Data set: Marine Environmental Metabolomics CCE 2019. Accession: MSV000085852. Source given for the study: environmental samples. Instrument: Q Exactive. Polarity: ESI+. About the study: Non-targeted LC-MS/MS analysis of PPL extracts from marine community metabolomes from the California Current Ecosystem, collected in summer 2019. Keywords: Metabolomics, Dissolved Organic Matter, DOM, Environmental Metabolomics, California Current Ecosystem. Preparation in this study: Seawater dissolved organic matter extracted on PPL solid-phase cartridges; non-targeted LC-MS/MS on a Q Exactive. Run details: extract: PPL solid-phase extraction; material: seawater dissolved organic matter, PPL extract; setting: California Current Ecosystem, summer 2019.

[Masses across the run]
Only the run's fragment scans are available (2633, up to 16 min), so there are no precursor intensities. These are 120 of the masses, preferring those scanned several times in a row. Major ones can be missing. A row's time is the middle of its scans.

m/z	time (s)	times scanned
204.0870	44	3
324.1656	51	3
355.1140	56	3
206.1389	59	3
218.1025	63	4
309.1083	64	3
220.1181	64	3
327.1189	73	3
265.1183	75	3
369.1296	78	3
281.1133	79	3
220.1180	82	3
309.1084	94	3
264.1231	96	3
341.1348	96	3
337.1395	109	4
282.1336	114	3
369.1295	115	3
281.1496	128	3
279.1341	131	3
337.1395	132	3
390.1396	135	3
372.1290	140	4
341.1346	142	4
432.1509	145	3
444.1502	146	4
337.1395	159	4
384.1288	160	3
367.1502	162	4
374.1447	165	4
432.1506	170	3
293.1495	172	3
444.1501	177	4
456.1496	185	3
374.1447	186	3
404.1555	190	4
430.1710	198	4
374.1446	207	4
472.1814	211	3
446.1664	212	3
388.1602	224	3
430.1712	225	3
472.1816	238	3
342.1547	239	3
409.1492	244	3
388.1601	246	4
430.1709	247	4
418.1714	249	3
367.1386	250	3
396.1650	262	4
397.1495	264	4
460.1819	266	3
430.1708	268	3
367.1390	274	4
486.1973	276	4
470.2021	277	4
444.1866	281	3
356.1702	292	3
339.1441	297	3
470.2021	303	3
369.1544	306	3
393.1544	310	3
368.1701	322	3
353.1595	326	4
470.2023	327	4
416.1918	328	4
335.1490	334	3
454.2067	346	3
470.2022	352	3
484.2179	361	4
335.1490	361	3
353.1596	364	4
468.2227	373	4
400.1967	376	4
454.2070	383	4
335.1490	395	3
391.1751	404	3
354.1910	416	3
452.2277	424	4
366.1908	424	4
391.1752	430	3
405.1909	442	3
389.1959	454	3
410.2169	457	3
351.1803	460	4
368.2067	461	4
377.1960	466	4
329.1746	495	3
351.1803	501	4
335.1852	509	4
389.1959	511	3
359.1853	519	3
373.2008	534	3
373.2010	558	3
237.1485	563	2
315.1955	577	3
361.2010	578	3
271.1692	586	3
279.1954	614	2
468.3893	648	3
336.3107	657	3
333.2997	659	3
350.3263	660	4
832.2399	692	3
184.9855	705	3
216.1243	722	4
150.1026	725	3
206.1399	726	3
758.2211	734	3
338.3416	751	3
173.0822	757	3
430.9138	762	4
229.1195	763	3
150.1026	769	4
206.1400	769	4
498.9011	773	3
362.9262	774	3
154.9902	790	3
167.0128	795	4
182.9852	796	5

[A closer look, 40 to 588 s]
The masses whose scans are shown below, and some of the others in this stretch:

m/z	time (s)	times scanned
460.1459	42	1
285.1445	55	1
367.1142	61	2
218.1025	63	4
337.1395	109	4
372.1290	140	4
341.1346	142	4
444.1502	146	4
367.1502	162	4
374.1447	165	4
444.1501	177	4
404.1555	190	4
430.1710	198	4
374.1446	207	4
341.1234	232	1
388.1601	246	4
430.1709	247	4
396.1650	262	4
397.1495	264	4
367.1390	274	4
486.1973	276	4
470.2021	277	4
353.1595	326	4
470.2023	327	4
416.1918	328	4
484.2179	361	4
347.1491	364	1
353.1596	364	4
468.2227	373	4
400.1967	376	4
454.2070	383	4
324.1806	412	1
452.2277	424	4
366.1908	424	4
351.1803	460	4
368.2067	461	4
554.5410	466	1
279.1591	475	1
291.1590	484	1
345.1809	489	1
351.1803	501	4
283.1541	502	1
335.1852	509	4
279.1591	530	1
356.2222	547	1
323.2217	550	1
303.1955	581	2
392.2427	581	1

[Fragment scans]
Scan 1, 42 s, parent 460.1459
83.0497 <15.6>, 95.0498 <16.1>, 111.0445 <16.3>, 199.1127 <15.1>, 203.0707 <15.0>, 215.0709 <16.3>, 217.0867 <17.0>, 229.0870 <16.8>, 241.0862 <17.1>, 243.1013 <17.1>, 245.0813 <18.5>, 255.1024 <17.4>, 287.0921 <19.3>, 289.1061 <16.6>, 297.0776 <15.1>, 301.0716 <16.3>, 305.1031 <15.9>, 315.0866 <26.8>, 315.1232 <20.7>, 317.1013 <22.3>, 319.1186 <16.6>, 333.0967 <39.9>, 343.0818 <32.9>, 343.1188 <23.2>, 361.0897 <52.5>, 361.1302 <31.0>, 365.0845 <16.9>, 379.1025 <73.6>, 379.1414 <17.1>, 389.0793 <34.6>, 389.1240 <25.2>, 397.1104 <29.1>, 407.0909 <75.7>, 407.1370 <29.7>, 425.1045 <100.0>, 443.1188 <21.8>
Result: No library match. No confident formula. Low-mass fragments fit 111.0445 C6H7O2+, 95.0498 C6H7O+, 83.0497 C5H7O+.

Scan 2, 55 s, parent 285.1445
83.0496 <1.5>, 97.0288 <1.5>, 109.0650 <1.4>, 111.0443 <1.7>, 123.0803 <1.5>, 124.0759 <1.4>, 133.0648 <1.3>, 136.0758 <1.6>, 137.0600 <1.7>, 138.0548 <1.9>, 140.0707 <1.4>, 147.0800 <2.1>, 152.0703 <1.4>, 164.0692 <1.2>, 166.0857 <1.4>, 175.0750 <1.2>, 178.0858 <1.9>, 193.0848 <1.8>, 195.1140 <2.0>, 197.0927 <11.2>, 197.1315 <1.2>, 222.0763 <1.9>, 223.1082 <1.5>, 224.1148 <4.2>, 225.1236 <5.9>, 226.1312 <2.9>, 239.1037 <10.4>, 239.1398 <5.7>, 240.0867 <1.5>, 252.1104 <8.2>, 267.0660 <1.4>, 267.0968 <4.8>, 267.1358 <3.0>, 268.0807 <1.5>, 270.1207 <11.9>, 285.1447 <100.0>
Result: Ion C13H21N2O5+, likely [M+H]+ of C13H20N2O5; structure open. (p = 0.93). Class: Carboxylic acids and derivatives.
Peak formulas, by exact mass: 83.0496 = C5H7O+; 97.0288 = C5H5O2+; 109.0650 = C7H9O+; 111.0443 = C6H7O2+; 123.0803 = C8H11O+; 124.0759 = C7H10NO+; 133.0648 = C9H9O+; 136.0758 = C8H10NO+; 137.0600 = C8H9O2+; 138.0548 = C7H8NO2+; 140.0707 = C7H10NO2+; 147.0800 = C10H11O+; 152.0703 = C8H10NO2+; 166.0857 = C9H12NO2+; 175.0750 = C11H11O2+; 178.0858 = C10H12NO2+; 195.1140 = C10H15N2O2+ loss of C3H6O3; 197.0927 = C9H13N2O3+ loss of C4H8O2; 222.0763 = C11H12NO4+; 223.1082 = C11H15N2O3+ loss of C2H6O2; 225.1236 = C11H17N2O3+ loss of C2H4O2; 226.1312 = C11H18N2O3+•; 239.1037 = C11H15N2O4+ loss of C2H6O; 239.1398 = C12H19N2O3+ loss of CH2O2; 240.0867 = C11H14NO5+ loss of C2H7N; 252.1104 = C12H16N2O4+•; 270.1207 = C12H18N2O5+•; 285.1447 = C13H21N2O5+ precursor
Ranked candidates for C13H20N2O5 [M+H]+: 0.30 Palythene, CC=CNC1=C(OC)C(=NCC(=O)O)CC(O)(CO)C1; 0.70 not listed

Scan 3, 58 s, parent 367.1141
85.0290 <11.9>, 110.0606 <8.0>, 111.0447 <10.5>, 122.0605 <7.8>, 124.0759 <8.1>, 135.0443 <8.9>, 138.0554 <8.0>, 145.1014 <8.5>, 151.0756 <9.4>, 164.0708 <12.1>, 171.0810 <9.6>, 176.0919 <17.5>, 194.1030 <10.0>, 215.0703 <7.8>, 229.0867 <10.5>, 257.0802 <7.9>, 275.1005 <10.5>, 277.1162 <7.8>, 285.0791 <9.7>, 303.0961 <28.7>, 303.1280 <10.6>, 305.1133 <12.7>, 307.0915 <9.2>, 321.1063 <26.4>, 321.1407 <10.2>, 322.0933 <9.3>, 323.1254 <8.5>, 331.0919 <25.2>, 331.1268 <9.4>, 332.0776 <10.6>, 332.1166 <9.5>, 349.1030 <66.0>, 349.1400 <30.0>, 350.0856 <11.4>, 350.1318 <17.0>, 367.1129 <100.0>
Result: Ion formula C16H19N2O8+; adduct and structure open. (p = 0.94).
Peak formulas, by exact mass: 85.0290 = C4H5O2+; 110.0606 = C6H8NO+; 111.0447 = C6H7O2+; 122.0605 = C7H8NO+; 124.0759 = C7H10NO+; 135.0443 = C8H7O2+; 138.0554 = C7H8NO2+; 151.0756 = C9H11O2+; 164.0708 = C9H10NO2+; 171.0810 = C12H11O+; 176.0919 = C7H14NO4+; 215.0703 = C13H11O3+; 229.0867 = C14H13O3+; 303.0961 = C12H17NO8+•; 305.1133 = C15H17N2O5+ loss of CH2O3; 322.0933 = C15H16NO7+ loss of CH3NO; 323.1254 = C15H19N2O6+ loss of CO2; 332.0776 = C16H14NO7+ loss of H2O + NH3; 349.1030 = C16H17N2O7+ loss of H2O; 367.1129 = C16H19N2O8+ precursor

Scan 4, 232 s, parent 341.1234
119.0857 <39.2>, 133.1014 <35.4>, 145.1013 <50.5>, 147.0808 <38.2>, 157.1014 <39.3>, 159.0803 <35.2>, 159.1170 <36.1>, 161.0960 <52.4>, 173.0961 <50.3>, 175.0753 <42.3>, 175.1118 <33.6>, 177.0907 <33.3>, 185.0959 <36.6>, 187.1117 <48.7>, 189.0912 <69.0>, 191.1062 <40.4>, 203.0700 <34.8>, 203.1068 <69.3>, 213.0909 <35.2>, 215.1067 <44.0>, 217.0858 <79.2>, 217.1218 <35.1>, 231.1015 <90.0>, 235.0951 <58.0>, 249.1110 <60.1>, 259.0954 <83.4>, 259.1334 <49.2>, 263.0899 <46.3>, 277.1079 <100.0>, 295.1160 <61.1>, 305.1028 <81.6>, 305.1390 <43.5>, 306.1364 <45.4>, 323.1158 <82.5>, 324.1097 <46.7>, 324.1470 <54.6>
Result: Ion C16H21O8+, likely [M+H]+ of C16H20O8; structure open. (p = 0.95).
Peak formulas, by exact mass: 119.0857 = C9H11+; 147.0808 = C10H11O+; 159.0803 = C11H11O+; 159.1170 = C12H15+; 161.0960 = C11H13O+; 175.0753 = C11H11O2+; 175.1118 = C12H15O+; 177.0907 = C11H13O2+; 185.0959 = C13H13O+; 187.1117 = C13H15O+; 189.0912 = C12H13O2+; 191.1062 = C12H15O2+; 203.0700 = C12H11O3+; 203.1068 = C13H15O2+; 213.0909 = C14H13O2+; 215.1067 = C14H15O2+; 217.0858 = C13H13O3+; 231.1015 = C14H15O3+; 277.1079 = C15H17O5+ loss of CH2O2 + H2O; 305.1028 = C16H17O6+ loss of 2 H2O

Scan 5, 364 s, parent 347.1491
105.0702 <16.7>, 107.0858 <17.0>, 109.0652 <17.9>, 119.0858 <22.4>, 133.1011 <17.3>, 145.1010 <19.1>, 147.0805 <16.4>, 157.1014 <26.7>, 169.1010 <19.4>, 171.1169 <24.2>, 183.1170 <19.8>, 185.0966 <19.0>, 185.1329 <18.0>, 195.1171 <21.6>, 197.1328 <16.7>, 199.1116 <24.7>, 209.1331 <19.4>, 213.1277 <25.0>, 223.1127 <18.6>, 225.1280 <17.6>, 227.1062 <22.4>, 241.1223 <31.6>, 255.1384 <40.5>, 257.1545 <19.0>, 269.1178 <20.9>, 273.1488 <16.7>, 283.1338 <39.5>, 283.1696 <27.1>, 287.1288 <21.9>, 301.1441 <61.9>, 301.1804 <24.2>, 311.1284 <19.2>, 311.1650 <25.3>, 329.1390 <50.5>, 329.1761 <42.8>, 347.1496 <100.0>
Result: Ion formula C19H23O6+; adduct and structure open. (p = 1.00).
Peak formulas, by exact mass: 105.0702 = C8H9+; 107.0858 = C8H11+; 109.0652 = C7H9O+; 119.0858 = C9H11+; 147.0805 = C10H11O+; 169.1010 = C13H13+; 171.1169 = C13H15+; 183.1170 = C14H15+; 185.0966 = C13H13O+; 185.1329 = C14H17+; 195.1171 = C15H15+; 197.1328 = C15H17+; 199.1116 = C14H15O+; 209.1331 = C16H17+; 213.1277 = C15H17O+; 223.1127 = C16H15O+; 225.1280 = C16H17O+; 227.1062 = C15H15O2+; 241.1223 = C16H17O2+; 255.1384 = C17H19O2+ loss of C2H4O4; 257.1545 = C17H21O2+ loss of C2H2O4; 269.1178 = C17H17O3+ loss of C2H6O3; 273.1488 = C17H21O3+ loss of C2H2O3; 283.1338 = C18H19O3+ loss of CH2O2 + H2O; 287.1288 = C17H19O4+ loss of C2H4O2; 301.1441 = C18H21O4+ loss of CH2O2; 311.1284 = C19H19O4+ loss of 2 H2O; 329.1390 = C19H21O5+ loss of H2O; 347.1496 = C19H23O6+ precursor

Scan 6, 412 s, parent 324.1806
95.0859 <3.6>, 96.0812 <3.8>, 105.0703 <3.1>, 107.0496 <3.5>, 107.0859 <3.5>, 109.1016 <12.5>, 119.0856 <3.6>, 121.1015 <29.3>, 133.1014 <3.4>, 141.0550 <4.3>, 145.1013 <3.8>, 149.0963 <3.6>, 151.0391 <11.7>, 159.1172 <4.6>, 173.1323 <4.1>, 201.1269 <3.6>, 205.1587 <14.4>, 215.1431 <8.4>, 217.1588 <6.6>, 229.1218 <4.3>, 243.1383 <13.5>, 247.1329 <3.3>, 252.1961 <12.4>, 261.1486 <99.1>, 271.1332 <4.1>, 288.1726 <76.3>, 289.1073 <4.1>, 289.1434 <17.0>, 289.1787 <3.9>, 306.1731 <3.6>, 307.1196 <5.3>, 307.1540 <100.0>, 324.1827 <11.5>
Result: Ion C17H26NO5+, likely [M+NH4]+ of C17H22O5; structure open. (p = 0.98).
Peak formulas, by exact mass: 109.1016 = C8H13+; 121.1015 = C9H13+; 141.0550 = C7H9O3+; 151.0391 = C8H7O3+; 159.1172 = C12H15+; 173.1323 = C13H17+; 205.1587 = C14H21O+; 215.1431 = C15H19O+; 217.1588 = C15H21O+; 243.1383 = C16H19O2+; 252.1961 = C15H26NO2+ loss of C2O3; 261.1486 = C16H21O3+ loss of CH5NO2; 271.1332 = C17H19O3+ loss of 2 H2O + NH3; 289.1434 = C17H21O4+ loss of H2O + NH3; 307.1540 = C17H23O5+ loss of NH3; 324.1827 = C17H26NO5+ precursor

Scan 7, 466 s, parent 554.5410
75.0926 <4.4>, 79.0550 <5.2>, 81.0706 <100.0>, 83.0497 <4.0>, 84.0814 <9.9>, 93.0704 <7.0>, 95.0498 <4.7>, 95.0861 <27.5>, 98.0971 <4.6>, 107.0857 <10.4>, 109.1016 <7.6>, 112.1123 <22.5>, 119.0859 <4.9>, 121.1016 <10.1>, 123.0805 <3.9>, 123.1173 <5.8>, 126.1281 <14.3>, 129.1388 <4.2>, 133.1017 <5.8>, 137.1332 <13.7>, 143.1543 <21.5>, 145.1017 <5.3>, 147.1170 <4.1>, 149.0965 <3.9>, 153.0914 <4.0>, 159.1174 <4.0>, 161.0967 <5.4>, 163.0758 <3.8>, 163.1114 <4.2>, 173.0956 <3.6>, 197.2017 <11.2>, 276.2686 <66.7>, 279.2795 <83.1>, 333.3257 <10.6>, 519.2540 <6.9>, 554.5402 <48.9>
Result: Best ion formula, uncertain: C37H68N3+. (p = 0.57).
Peak formulas, by exact mass: 75.0926 = C3H11N2+; 79.0550 = C6H7+; 81.0706 = C6H9+; 84.0814 = C5H10N+; 93.0704 = C7H9+; 95.0861 = C7H11+; 98.0971 = C6H12N+; 107.0857 = C8H11+; 109.1016 = C8H13+; 112.1123 = C7H14N+; 119.0859 = C9H11+; 121.1016 = C9H13+; 123.1173 = C9H15+; 126.1281 = C8H16N+; 129.1388 = C7H17N2+; 137.1332 = C10H17+; 143.1543 = C8H19N2+; 147.1170 = C11H15+; 159.1174 = C12H15+; 197.2017 = C12H25N2+; 276.2686 = C19H34N+; 279.2795 = C18H35N2+; 554.5402 = C37H68N3+ precursor

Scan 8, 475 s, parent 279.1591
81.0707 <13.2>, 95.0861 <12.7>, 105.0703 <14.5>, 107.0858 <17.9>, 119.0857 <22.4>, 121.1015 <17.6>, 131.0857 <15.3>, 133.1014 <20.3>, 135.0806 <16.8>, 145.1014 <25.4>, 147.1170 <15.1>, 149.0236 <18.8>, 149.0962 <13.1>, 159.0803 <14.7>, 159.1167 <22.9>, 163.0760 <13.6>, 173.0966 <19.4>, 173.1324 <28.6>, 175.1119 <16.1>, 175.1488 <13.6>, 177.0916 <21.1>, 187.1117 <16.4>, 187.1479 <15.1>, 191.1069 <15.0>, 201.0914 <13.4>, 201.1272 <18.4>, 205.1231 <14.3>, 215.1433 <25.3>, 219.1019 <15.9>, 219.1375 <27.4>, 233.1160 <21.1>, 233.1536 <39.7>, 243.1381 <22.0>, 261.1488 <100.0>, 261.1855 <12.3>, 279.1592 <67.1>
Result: Level 3: related to the [M+H]+ ion of parthenolide, C=C1C(=O)OC2C1CCC(C)=CCCC1(C)OC21, with +CH2O (+30.0106 Da). (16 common, 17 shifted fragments) That gives C16H22O4 ([M+H]+). The scaffold is a hypothesis.
Peak formulas, by exact mass: 81.0707 = C6H9+; 95.0861 = C7H11+; 105.0703 = C8H9+; 107.0858 = C8H11+; 119.0857 = C9H11+; 121.1015 = C9H13+; 131.0857 = C10H11+; 135.0806 = C9H11O+; 147.1170 = C11H15+; 149.0962 = C10H13O+; 159.0803 = C11H11O+; 159.1167 = C12H15+; 163.0760 = C10H11O2+; 175.1119 = C12H15O+; 175.1488 = C13H19+; 177.0916 = C11H13O2+; 187.1117 = C13H15O+ loss of C3H8O3; 187.1479 = C14H19+ loss of C2H4O4; 191.1069 = C12H15O2+ loss of C4H8O2; 201.0914 = C13H13O2+; 201.1272 = C14H17O+ loss of C2H6O3; 205.1231 = C13H17O2+ loss of C3H6O2; 215.1433 = C15H19O+ loss of CH2O2 + H2O; 219.1019 = C13H15O3+ loss of C3H8O; 233.1536 = C15H21O2+ loss of CH2O2; 243.1381 = C16H19O2+ loss of 2 H2O; 261.1488 = C16H21O3+ loss of H2O; 279.1592 = C16H23O4+ precursor

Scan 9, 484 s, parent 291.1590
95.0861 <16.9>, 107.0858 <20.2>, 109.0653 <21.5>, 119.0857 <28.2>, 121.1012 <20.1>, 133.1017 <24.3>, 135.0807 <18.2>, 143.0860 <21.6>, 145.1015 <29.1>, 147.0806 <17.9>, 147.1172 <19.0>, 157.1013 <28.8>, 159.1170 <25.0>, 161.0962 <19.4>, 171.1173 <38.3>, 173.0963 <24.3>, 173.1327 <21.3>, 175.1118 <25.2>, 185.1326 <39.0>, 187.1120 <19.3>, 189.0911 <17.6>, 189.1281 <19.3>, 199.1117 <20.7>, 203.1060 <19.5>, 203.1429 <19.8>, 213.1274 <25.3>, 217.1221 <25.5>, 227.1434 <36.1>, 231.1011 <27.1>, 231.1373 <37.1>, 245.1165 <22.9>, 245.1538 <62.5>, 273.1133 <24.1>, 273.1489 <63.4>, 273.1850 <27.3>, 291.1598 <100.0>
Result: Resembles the [M+H-H2O]+ spectrum of artemisinin (CC1CCC2C(C)C(=O)OC3OC4(C)CCC1C32OO4, m/z 265.1434); the precursor differs by +C2H2. 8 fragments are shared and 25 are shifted. Ion formula C17H23O4+. Treat the relationship as a lead only.
Peak formulas, by exact mass: 95.0861 = C7H11+; 107.0858 = C8H11+; 109.0653 = C7H9O+; 119.0857 = C9H11+; 121.1012 = C9H13+; 135.0807 = C9H11O+; 143.0860 = C11H11+; 147.0806 = C10H11O+; 147.1172 = C11H15+; 159.1170 = C12H15+; 161.0962 = C11H13O+; 171.1173 = C13H15+; 173.1327 = C13H17+; 175.1118 = C12H15O+; 185.1326 = C14H17+; 187.1120 = C13H15O+; 189.0911 = C12H13O2+; 189.1281 = C13H17O+; 199.1117 = C14H15O+ loss of C3H8O3; 203.1429 = C14H19O+ loss of C3H4O3; 213.1274 = C15H17O+ loss of C2H6O3; 217.1221 = C14H17O2+ loss of C3H6O2; 227.1434 = C16H19O+ loss of CH2O2 + H2O; 245.1538 = C16H21O2+ loss of CH2O2; 273.1489 = C17H21O3+ loss of H2O; 291.1598 = C17H23O4+ precursor

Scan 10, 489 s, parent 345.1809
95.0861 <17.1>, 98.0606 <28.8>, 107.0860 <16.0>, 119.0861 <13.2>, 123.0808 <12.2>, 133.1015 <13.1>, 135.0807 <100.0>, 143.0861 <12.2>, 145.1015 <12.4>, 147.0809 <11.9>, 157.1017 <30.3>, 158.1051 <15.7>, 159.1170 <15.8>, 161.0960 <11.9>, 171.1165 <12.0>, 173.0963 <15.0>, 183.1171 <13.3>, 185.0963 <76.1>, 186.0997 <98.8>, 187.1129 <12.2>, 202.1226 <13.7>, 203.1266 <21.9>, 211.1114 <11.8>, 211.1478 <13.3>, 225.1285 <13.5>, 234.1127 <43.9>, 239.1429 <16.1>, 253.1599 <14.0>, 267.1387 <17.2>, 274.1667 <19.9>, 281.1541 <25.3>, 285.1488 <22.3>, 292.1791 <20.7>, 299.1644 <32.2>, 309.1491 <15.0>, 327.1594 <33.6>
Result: Ion C19H25N2O4+, likely [M+H]+ of C19H24N2O4; structure open. (p = 0.77).
Peak formulas, by exact mass: 95.0861 = C7H11+; 98.0606 = C5H8NO+; 107.0860 = C8H11+; 119.0861 = C9H11+; 123.0808 = C8H11O+; 135.0807 = C9H11O+; 143.0861 = C11H11+; 147.0809 = C10H11O+; 159.1170 = C12H15+; 161.0960 = C11H13O+; 171.1165 = C13H15+; 183.1171 = C14H15+; 185.0963 = C13H13O+; 187.1129 = C13H15O+; 202.1226 = C13H16NO+; 211.1114 = C15H15O+; 211.1478 = C16H19+; 225.1285 = C16H17O+; 234.1127 = C13H16NO3+; 239.1429 = C17H19O+; 253.1599 = C18H21O+ loss of CH4N2O3; 267.1387 = C18H19O2+ loss of CH6N2O2; 285.1488 = C18H21O3+ loss of CH4N2O; 292.1791 = C16H24N2O3+•

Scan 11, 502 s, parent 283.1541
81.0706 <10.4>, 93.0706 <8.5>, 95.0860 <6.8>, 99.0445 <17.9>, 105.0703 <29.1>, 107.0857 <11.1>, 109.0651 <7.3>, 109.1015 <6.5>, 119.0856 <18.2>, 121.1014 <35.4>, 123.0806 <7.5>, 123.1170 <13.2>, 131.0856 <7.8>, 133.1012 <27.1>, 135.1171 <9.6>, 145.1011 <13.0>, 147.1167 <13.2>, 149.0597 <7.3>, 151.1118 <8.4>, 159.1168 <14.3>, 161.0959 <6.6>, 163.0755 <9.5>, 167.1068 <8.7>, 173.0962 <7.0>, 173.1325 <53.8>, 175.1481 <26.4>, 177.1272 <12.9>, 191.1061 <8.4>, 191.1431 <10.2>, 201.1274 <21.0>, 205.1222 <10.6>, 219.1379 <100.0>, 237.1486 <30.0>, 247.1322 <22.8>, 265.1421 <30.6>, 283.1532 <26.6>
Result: Level 3: related to the [M+H]+ ion of Burrodin, C=C1C(=O)OC2CC(C)C3C(O)CC(=O)C3(C)CC12, with +H2O (+18.0106 Da). (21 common, 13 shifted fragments) Ion formula C15H23O5+. The link is tentative.
Peak formulas, by exact mass: 81.0706 = C6H9+; 93.0706 = C7H9+; 95.0860 = C7H11+; 105.0703 = C8H9+; 107.0857 = C8H11+; 109.0651 = C7H9O+; 109.1015 = C8H13+; 119.0856 = C9H11+; 121.1014 = C9H13+; 123.0806 = C8H11O+; 131.0856 = C10H11+; 135.1171 = C10H15+; 147.1167 = C11H15+; 151.1118 = C10H15O+; 159.1168 = C12H15+; 161.0959 = C11H13O+; 167.1068 = C10H15O2+; 173.1325 = C13H17+; 177.1272 = C12H17O+; 191.1431 = C13H19O+ loss of C2H4O4; 201.1274 = C14H17O+; 205.1222 = C13H17O2+ loss of C2H6O3; 219.1379 = C14H19O2+ loss of CH2O2 + H2O; 237.1486 = C14H21O3+ loss of CH2O2; 283.1532 = C15H23O5+ precursor

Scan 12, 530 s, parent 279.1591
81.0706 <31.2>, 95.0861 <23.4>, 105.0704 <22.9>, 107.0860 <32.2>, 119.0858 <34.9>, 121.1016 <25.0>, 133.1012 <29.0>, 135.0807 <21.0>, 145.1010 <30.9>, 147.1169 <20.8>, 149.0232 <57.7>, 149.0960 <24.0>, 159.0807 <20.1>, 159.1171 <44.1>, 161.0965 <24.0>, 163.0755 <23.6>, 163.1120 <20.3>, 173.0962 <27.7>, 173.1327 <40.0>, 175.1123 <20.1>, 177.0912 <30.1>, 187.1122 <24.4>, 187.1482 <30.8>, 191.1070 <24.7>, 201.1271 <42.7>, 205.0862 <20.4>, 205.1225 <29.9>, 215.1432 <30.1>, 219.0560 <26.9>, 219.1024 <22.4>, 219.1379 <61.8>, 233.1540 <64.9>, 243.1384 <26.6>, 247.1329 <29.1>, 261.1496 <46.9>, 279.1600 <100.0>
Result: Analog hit: Damsin | C=C1C(=O)OC2C1CCC(C)C1CCC(=O)C12C | [M+H]+ | delta +30.0106 | +CH2O. (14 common, 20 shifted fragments) Likely C16H22O4, observed as [M+H]+. The formula is firmer than the structure.
Peak formulas, by exact mass: 81.0706 = C6H9+; 95.0861 = C7H11+; 105.0704 = C8H9+; 107.0860 = C8H11+; 119.0858 = C9H11+; 121.1016 = C9H13+; 135.0807 = C9H11O+; 147.1169 = C11H15+; 149.0960 = C10H13O+; 159.0807 = C11H11O+; 159.1171 = C12H15+; 161.0965 = C11H13O+; 163.0755 = C10H11O2+; 163.1120 = C11H15O+; 175.1123 = C12H15O+; 177.0912 = C11H13O2+; 187.1122 = C13H15O+ loss of C3H8O3; 187.1482 = C14H19+ loss of C2H4O4; 191.1070 = C12H15O2+ loss of C4H8O2; 201.1271 = C14H17O+ loss of C2H6O3; 205.0862 = C12H13O3+ loss of C4H10O; 205.1225 = C13H17O2+ loss of C3H6O2; 215.1432 = C15H19O+ loss of CH2O2 + H2O; 219.1024 = C13H15O3+ loss of C3H8O; 219.1379 = C14H19O2+ loss of C2H4O2; 233.1540 = C15H21O2+ loss of CH2O2; 243.1384 = C16H19O2+ loss of 2 H2O; 261.1496 = C16H21O3+ loss of H2O; 279.1600 = C16H23O4+ precursor

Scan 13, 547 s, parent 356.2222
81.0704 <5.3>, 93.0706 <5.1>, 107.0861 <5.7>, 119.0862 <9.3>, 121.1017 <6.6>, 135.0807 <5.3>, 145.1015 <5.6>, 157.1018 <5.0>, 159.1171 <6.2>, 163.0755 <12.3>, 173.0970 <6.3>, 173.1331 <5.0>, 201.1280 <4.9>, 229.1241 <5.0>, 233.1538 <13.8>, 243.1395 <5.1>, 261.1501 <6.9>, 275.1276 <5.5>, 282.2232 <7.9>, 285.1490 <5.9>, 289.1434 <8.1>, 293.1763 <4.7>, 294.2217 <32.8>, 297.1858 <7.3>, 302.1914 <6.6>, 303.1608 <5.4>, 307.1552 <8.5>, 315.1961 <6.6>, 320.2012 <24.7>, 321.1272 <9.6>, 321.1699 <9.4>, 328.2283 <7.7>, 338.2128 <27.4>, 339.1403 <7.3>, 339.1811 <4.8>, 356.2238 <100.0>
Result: Ion formula C22H30NO3+; adduct and structure open. (p = 0.99).
Peak formulas, by exact mass: 81.0704 = C6H9+; 93.0706 = C7H9+; 107.0861 = C8H11+; 119.0862 = C9H11+; 121.1017 = C9H13+; 135.0807 = C9H11O+; 159.1171 = C12H15+; 163.0755 = C10H11O2+; 173.1331 = C13H17+; 201.1280 = C14H17O+; 233.1538 = C15H21O2+; 243.1395 = C16H19O2+; 261.1501 = C16H21O3+ loss of C6H9N; 282.2232 = C20H28N+ loss of C2H2O3; 285.1490 = C18H21O3+ loss of C4H9N; 294.2217 = C21H28N+ loss of CH2O3; 297.1858 = C20H25O2+ loss of C2H5NO; 302.1914 = C22H24N+ loss of 3 H2O; 315.1961 = C20H27O3+ loss of C2H3N; 320.2012 = C22H26NO+ loss of 2 H2O; 328.2283 = C21H30NO2+ loss of CO; 338.2128 = C22H28NO2+ loss of H2O; 356.2238 = C22H30NO3+ precursor

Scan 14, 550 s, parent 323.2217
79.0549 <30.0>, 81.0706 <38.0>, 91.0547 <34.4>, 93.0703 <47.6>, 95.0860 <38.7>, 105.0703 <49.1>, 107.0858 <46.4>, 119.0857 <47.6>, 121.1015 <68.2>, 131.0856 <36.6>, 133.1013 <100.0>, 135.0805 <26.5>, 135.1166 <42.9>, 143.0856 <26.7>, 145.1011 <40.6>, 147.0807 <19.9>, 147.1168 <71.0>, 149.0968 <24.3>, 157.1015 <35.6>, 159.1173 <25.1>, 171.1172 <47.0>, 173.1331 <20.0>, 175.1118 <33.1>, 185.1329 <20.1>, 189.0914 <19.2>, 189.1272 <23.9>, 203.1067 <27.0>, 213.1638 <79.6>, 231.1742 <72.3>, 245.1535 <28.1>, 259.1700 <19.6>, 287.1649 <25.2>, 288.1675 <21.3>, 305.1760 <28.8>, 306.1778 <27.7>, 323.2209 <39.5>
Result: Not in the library, but it fragments like Dehydroepiandrosterone (CC12CCC3C(CC=C4CC(O)CCC43C)C1CCC2=O) offset by +34.0055 = +H2O2. (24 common, 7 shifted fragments) That gives C19H30O4 ([M+H]+). The scaffold is a hypothesis.
Peak formulas, by exact mass: 79.0549 = C6H7+; 81.0706 = C6H9+; 91.0547 = C7H7+; 93.0703 = C7H9+; 95.0860 = C7H11+; 105.0703 = C8H9+; 107.0858 = C8H11+; 119.0857 = C9H11+; 121.1015 = C9H13+; 131.0856 = C10H11+; 135.1166 = C10H15+; 143.0856 = C11H11+; 147.1168 = C11H15+; 159.1173 = C12H15+; 171.1172 = C13H15+; 173.1331 = C13H17+; 213.1638 = C16H21+; 231.1742 = C16H23O+ loss of C3H8O3; 245.1535 = C16H21O2+; 259.1700 = C17H23O2+; 323.2209 = C19H31O4+ precursor

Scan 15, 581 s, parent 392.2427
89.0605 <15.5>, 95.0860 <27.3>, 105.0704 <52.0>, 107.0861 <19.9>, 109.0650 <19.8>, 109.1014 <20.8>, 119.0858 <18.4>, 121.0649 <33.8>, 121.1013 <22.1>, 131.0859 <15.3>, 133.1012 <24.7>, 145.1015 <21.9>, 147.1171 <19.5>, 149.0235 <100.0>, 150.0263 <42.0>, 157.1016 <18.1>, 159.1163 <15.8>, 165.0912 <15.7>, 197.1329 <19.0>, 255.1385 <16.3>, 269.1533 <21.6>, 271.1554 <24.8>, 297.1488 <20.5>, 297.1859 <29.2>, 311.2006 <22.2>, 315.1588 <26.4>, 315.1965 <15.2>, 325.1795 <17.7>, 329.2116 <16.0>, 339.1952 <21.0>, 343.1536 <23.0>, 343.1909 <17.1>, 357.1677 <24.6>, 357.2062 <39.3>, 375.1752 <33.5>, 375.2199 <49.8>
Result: Ion C22H34NO5+, likely [M+NH4]+ of C22H30O5; structure open. (p = 0.93).
Peak formulas, by exact mass: 95.0860 = C7H11+; 105.0704 = C8H9+; 107.0861 = C8H11+; 109.0650 = C7H9O+; 109.1014 = C8H13+; 119.0858 = C9H11+; 121.0649 = C8H9O+; 121.1013 = C9H13+; 131.0859 = C10H11+; 147.1171 = C11H15+; 149.0235 = C8H5O3+; 159.1163 = C12H15+; 165.0912 = C10H13O2+; 197.1329 = C15H17+; 271.1554 = C14H23O5+; 297.1488 = C19H21O3+; 297.1859 = C20H25O2+; 311.2006 = C21H27O2+; 315.1965 = C20H27O3+ loss of C2H7NO2; 329.2116 = C21H29O3+ loss of CH5NO2; 339.1952 = C22H27O3+ loss of 2 H2O + NH3; 343.1909 = C21H27O4+; 357.2062 = C22H29O4+ loss of H2O + NH3

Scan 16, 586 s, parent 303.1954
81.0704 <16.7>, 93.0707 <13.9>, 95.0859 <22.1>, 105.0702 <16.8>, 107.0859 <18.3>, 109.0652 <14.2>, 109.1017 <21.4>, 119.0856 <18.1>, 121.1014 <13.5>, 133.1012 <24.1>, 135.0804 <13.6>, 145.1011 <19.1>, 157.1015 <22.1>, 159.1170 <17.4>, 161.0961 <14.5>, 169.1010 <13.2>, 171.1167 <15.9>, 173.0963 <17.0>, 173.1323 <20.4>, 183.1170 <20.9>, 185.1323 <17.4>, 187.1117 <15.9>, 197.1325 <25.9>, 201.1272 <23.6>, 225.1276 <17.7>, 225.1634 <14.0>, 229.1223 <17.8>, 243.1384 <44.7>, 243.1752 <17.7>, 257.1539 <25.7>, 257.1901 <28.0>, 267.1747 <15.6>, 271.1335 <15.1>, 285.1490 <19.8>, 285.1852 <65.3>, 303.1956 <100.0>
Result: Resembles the [M+H]+ spectrum of Damsin (C=C1C(=O)OC2C1CCC(C)C1CCC(=O)C12C, m/z 249.1485); the precursor differs by +C4H6. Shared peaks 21, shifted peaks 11. Formula C19H26O3, [M+H]+. The formula is firmer than the structure.
Peak formulas, by exact mass: 81.0704 = C6H9+; 93.0707 = C7H9+; 95.0859 = C7H11+; 105.0702 = C8H9+; 107.0859 = C8H11+; 109.0652 = C7H9O+; 119.0856 = C9H11+; 121.1014 = C9H13+; 135.0804 = C9H11O+; 159.1170 = C12H15+; 161.0961 = C11H13O+; 169.1010 = C13H13+; 171.1167 = C13H15+; 173.1323 = C13H17+; 183.1170 = C14H15+; 185.1323 = C14H17+; 187.1117 = C13H15O+; 197.1325 = C15H17+; 201.1272 = C14H17O+; 225.1276 = C16H17O+; 225.1634 = C17H21+ loss of C2H6O3; 229.1223 = C15H17O2+ loss of C4H10O; 243.1384 = C16H19O2+ loss of C3H8O; 243.1752 = C17H23O+ loss of C2H4O2; 257.1901 = C18H25O+ loss of CH2O2; 267.1747 = C19H23O+ loss of 2 H2O; 285.1852 = C19H25O2+ loss of H2O; 303.1956 = C19H27O3+ precursor

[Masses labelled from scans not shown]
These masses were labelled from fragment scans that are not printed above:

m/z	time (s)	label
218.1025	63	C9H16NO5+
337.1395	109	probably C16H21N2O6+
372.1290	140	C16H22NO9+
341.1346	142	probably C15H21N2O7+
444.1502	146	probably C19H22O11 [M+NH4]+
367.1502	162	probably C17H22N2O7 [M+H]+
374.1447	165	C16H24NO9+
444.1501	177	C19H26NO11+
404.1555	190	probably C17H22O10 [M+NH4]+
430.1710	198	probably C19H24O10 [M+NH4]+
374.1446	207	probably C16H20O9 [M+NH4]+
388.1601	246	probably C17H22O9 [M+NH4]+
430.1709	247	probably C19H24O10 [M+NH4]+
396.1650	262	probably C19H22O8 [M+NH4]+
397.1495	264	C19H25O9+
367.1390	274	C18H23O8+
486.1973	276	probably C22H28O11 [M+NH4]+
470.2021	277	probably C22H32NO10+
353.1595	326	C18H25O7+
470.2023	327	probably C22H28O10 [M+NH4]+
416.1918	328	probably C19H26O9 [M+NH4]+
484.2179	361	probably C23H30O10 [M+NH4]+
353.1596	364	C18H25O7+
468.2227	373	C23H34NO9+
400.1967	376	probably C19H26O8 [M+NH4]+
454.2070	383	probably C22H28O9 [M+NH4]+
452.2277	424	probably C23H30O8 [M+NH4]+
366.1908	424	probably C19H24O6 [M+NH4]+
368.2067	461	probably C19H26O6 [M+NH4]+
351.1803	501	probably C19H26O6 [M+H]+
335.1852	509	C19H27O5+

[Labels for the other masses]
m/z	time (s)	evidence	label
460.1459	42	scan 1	unknown
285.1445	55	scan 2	probably C13H20N2O5 [M+H]+
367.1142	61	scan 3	C16H19N2O8+
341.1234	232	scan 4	probably C16H20O8 [M+H]+
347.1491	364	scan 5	C19H23O6+
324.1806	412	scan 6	probably C17H22O5 [M+NH4]+
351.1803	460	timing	probably [M+H]+ of the molecule that gives 368.2067 (C19H26O6)
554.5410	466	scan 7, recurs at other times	tentatively C37H68N3+ (perhaps background, or a peak's tail)
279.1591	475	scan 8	probably C16H22O4 [M+H]+
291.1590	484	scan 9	C17H23O4+
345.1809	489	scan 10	probably C19H24N2O4 [M+H]+
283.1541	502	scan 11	C15H23O5+
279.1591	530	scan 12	probably C16H22O4 [M+H]+
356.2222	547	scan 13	C22H30NO3+
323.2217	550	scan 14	probably C19H30O4 [M+H]+
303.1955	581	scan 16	probably C19H26O3 [M+H]+
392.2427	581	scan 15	probably C22H30O5 [M+NH4]+

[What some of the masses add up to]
- At 461 s, 2 masses probably come from one molecule, C19H26O6: 368.2067 [M+NH4]+ and 351.1803 [M+H]+.